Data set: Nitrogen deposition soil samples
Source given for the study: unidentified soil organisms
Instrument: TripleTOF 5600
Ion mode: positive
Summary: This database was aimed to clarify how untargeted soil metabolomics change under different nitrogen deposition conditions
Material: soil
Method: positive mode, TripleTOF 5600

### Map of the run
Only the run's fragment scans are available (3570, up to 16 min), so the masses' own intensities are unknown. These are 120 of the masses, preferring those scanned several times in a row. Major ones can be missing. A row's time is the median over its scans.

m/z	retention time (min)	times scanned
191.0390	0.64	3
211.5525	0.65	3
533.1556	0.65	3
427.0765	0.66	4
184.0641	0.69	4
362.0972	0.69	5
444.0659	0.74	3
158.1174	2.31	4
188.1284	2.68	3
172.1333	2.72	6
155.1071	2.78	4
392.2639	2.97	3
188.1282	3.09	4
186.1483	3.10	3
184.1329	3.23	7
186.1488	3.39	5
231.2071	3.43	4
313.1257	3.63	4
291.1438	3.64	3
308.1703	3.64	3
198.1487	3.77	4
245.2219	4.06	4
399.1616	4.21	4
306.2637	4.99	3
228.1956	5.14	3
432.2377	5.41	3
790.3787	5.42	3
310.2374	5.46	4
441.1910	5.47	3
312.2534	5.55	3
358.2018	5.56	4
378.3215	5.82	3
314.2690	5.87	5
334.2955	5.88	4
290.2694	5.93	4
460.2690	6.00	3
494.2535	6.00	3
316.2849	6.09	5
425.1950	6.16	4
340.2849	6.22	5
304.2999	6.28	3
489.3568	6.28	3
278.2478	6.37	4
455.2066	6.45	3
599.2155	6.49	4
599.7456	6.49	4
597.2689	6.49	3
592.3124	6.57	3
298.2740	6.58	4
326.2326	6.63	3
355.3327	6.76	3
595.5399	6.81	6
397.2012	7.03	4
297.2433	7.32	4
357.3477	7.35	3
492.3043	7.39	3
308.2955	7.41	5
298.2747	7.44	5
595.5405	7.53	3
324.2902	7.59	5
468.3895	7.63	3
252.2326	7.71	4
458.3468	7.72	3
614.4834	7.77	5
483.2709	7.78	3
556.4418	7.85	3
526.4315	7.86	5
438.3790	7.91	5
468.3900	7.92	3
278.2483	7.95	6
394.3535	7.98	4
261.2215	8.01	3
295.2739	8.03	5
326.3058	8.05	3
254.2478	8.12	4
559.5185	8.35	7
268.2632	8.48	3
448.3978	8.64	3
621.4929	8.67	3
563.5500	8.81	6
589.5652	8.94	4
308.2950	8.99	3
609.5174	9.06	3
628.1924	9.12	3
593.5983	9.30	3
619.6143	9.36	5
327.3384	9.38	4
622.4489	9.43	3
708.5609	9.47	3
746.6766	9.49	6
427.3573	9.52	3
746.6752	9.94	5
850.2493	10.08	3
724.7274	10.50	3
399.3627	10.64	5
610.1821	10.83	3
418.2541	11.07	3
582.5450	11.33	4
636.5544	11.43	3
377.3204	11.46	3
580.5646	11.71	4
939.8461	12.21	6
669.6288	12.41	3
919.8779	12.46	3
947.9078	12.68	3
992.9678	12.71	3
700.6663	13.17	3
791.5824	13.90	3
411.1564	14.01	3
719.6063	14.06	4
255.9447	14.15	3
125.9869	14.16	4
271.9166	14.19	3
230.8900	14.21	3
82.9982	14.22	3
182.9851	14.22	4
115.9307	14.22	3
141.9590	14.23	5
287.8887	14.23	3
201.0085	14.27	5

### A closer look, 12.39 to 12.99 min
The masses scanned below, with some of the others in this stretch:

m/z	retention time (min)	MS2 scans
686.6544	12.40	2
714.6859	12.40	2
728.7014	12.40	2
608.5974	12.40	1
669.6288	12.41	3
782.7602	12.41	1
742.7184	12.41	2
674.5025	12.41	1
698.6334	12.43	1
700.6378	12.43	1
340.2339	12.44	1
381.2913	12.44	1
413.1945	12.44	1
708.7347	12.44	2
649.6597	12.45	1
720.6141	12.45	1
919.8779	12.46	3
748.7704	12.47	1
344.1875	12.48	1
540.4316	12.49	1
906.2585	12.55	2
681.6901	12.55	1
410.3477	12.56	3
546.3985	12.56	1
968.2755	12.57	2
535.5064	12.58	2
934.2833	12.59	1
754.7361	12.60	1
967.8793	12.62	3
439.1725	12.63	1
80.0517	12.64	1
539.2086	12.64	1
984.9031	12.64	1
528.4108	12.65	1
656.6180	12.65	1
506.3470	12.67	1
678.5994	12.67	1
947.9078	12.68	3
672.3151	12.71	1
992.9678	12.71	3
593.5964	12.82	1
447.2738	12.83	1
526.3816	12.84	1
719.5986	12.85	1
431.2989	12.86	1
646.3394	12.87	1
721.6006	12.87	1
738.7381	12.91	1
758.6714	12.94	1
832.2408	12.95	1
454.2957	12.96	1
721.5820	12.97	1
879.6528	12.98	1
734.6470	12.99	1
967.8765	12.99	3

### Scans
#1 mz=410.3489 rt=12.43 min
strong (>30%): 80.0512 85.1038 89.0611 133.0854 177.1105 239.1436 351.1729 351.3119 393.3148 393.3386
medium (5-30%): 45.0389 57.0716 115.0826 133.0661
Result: Tentative composition C21H48NO6+.

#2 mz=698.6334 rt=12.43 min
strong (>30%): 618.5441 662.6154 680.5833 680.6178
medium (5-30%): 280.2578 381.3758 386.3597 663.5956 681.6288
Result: Tentative composition C42H84NO6+. This scan alone may not settle the call.
Peak formulas, by exact mass:
  680.6178 C42H82NO5+ loss of H2O
  663.5956 C42H79O5+ loss of H2O + NH3
  618.5441 C39H72NO4+
  386.3597 C23H48NO3+
  381.3758 C25H49O2+

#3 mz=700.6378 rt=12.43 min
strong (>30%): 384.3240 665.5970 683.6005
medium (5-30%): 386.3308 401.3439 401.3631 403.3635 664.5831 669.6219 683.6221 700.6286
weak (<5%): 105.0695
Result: Tentative composition C44H82N3O3+.
Peak formulas, by exact mass:
  700.6286 C44H82N3O3+ precursor
  665.5970 C44H77N2O2+ loss of H2O + NH3
  401.3439 C27H45O2+
  105.0695 C8H9+

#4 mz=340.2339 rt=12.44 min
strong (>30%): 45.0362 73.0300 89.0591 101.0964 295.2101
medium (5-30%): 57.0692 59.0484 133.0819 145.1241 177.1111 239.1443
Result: Tentative composition C15H34NO7+. This spectrum alone may not be enough to confirm it.

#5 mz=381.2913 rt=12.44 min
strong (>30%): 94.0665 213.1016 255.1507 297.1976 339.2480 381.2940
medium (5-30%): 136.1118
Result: Tentatively 1,3-bis[2,6-di(propan-2-yl)phenyl]urea, CC(C)c1cccc(C(C)C)c1NC(=O)Nc1c(C(C)C)cccc1C(C)C or a related isomer (C25H36N2O, [M+H]+). Class: Benzene and substituted derivatives.
Peak formulas, by exact mass:
  381.2940 C25H37N2O+ precursor
  297.1976 C19H25N2O+ loss of C6H12
  255.1507 C16H19N2O+
  213.1016 C13H13N2O+
  136.1118 C9H14N+
  94.0665 C6H8N+
Structure candidates for C25H36N2O [M+H]+, most likely first:
  1,3-bis[2,6-di(propan-2-yl)phenyl]urea, CC(C)c1cccc(C(C)C)c1NC(=O)Nc1c(C(C)C)cccc1C(C)C, p=0.37
  none of these, p=0.63

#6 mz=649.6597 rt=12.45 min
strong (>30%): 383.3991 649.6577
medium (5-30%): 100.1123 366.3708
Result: Tentatively N-[6-(octadecanoylamino)hexyl]octadecanamide, CCCCCCCCCCCCCCCCCC(=O)NCCCCCCNC(=O)CCCCCCCCCCCCCCCCC or a related isomer (C42H84N2O2, [M+H]+). Class: Fatty Acyls.
Peak formulas, by exact mass:
  649.6577 C42H85N2O2+ precursor
  383.3991 C24H51N2O+
  366.3708 C24H48NO+
  100.1123 C6H14N+

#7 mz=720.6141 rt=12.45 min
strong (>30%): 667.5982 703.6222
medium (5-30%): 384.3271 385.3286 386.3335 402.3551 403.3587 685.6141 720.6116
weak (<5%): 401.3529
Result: Tentative composition C42H83NNaO6+. This ion alone may not settle the call. Some main peaks are unassigned, so the spectrum may be mixed.

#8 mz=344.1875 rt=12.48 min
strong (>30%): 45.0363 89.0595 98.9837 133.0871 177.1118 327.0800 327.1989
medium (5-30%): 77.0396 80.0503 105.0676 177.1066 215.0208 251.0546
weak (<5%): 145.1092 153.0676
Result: Tentative composition C20H26NO4+.

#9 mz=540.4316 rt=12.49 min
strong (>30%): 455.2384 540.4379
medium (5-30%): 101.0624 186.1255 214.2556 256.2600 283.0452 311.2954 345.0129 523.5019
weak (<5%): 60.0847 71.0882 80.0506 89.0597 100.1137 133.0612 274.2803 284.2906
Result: By mass alone: 89.0597 C4H9O2+, 80.0506 C5H6N+. No formula scored well. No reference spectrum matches.

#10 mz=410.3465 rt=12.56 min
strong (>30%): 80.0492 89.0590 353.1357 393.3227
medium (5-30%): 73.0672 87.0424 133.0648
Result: The ion is C21H48NO6+. Class: Organooxygen compounds. This scan alone may not settle the call.
Peak formulas, by exact mass:
  393.3227 C21H45O6+ loss of NH3
  133.0648 C9H9O+

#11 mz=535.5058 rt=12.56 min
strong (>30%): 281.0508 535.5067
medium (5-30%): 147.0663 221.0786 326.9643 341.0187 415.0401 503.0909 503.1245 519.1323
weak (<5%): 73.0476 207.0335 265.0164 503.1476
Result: Likely siloxane background ion.

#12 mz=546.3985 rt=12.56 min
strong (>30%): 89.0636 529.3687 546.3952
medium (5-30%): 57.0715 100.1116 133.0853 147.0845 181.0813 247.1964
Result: Tentative composition C29H56NO8+. This spectrum alone may not be enough to confirm it.

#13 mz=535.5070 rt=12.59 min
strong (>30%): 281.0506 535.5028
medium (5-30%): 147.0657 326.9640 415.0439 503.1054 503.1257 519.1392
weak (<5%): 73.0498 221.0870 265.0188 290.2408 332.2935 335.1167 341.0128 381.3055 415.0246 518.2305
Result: Likely siloxane background ion.

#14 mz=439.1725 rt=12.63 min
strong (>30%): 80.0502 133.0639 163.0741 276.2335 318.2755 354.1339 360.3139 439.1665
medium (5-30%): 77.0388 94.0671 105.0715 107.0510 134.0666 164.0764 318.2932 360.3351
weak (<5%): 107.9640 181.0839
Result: By mass alone: 80.0502 C5H6N+, 77.0388 C6H5+. No formula scored well. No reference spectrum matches.

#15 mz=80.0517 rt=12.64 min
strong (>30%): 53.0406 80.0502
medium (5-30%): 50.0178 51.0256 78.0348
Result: The ion is C5H6N+.

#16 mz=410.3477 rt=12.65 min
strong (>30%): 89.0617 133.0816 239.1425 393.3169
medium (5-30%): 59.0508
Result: The ion is C21H48NO6+. This scan alone may not settle the call.

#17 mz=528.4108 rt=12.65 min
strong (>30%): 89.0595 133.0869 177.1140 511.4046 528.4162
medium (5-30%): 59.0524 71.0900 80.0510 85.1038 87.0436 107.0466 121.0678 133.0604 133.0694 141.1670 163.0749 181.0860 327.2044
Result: Tentative composition C26H58NO9+.
Peak formulas, by exact mass:
  528.4162 C26H58NO9+ precursor
  327.2044 C14H31O8+
  181.0860 C10H13O3+
  163.0749 C10H11O2+
  133.0869 C6H13O3+
  89.0595 C4H9O2+
  87.0436 C4H7O2+

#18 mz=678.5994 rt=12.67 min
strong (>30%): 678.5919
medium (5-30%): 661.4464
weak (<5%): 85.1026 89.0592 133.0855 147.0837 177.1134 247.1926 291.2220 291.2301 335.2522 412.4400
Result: By mass alone: 89.0592 C4H9O2+, 85.1026 C6H13+. No formula scored well. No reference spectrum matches.

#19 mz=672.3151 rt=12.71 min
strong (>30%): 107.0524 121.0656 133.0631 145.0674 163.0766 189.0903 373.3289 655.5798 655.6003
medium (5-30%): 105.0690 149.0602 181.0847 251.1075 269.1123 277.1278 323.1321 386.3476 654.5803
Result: No formula scored well. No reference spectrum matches.

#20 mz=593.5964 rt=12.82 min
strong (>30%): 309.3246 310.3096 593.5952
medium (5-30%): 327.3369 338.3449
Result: Likely CCCCCCCCCCCCCCCCCC(=O)NCCNC(=O)CCCCCCCCCCCCCCCCC or a close isomer (C38H76N2O2, [M+H]+). Class: Fatty Acyls.
Peak formulas, by exact mass:
  593.5952 C38H77N2O2+ precursor
  338.3449 C22H44NO+
  327.3369 C20H43N2O+
  310.3096 C20H40NO+
  309.3246 C20H41N2+

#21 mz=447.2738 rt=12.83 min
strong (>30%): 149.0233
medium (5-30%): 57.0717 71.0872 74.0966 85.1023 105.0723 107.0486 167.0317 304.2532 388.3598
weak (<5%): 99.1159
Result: Tentative composition C26H39O6+. This ion alone may not settle the call.
Peak formulas, by exact mass:
  149.0233 C8H5O3+
  107.0486 C7H7O+
  99.1159 C7H15+
  85.1023 C6H13+

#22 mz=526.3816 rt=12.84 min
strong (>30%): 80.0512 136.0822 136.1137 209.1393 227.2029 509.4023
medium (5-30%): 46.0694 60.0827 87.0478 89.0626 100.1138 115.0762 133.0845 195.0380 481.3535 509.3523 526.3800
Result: Mass differences fit NH3 to 509.3523. By mass alone: 136.1137 C9H14N+. No formula scored well. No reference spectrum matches.

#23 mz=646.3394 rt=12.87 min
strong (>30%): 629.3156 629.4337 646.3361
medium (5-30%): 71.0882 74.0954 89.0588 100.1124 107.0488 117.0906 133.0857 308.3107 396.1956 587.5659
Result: Mass differences fit NH3 to 629.3156. By mass alone: 100.1124 C6H14N+, 89.0588 C4H9O2+, 74.0954 C4H12N+. No formula scored well. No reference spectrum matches.

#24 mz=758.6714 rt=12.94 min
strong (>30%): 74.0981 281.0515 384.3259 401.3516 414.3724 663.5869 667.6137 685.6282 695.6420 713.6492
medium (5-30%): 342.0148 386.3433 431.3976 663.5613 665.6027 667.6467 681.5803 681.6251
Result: Mass differences fit CH3NO to 713.6492. No formula scored well. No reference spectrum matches.

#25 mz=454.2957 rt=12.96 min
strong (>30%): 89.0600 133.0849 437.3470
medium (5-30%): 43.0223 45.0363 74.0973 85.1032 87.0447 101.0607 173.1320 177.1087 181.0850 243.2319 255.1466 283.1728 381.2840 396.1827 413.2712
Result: By mass alone: 101.0607 C5H9O2+, 89.0600 C4H9O2+, 87.0447 C4H7O2+, 74.0973 C4H12N+. No formula scored well. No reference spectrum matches.

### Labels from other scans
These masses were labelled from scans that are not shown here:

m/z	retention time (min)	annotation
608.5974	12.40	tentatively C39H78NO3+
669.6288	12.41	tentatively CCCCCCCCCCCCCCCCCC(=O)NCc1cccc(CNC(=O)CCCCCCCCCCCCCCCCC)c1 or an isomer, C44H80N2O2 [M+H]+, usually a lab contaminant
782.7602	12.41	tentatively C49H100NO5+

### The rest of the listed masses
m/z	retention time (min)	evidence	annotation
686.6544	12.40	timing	probably [M+NH4]+ of the molecule that gives 669.6288 (C44H80N2O2), usually a lab contaminant
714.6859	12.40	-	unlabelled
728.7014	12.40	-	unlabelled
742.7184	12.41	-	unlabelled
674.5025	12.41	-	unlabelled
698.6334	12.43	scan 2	tentatively C42H84NO6+
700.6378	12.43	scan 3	tentatively C44H82N3O3+
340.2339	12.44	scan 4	tentatively C15H34NO7+
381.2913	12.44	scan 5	tentatively 1,3-bis[2,6-di(propan-2-yl)phenyl]urea or an isomer, C25H36N2O [M+H]+, usually a lab contaminant
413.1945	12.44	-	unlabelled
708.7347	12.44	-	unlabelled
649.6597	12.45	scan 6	tentatively N-[6-(octadecanoylamino)hexyl]octadecanamide or an isomer, C42H84N2O2 [M+H]+, usually a lab contaminant
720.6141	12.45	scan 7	tentatively C42H83NNaO6+ (the spectrum may be mixed)
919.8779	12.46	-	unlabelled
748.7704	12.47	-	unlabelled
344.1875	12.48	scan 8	tentatively C20H26NO4+
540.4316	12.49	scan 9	unlabelled
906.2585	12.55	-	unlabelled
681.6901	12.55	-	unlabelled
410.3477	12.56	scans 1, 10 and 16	tentatively C21H48NO6+
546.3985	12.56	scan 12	tentatively C29H56NO8+
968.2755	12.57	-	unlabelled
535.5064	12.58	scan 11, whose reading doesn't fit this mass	unlabelled
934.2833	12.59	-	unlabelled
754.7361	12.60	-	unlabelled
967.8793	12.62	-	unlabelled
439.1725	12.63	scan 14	unlabelled
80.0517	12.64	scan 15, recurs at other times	probably C5H6N+ (perhaps background, or a peak's tail)
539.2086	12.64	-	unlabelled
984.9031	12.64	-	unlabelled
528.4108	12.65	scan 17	tentatively C26H58NO9+
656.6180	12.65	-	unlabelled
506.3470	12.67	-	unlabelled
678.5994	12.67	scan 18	unlabelled
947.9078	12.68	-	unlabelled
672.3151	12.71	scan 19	unlabelled
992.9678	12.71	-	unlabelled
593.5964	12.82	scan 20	likely CCCCCCCCCCCCCCCCCC(=O)NCCNC(=O)CCCCCCCCCCCCCCCCC or an isomer, C38H76N2O2 [M+H]+, usually a lab contaminant
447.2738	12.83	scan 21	tentatively C26H39O6+
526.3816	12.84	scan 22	unlabelled
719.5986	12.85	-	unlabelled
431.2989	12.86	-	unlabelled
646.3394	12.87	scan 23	unlabelled
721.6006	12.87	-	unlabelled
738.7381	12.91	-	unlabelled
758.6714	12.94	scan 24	unlabelled
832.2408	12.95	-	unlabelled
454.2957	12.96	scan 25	unlabelled
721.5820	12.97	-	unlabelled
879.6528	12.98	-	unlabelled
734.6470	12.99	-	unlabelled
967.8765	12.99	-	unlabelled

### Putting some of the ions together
- At 12.41 min, 2 masses probably come from one molecule, tentatively CCCCCCCCCCCCCCCCCC(=O)NCc1cccc(CNC(=O)CCCCCCCCCCCCCCCCC)c1 or an isomer (C44H80N2O2), usually a lab contaminant: 669.6288 [M+H]+ and 686.6544 [M+NH4]+.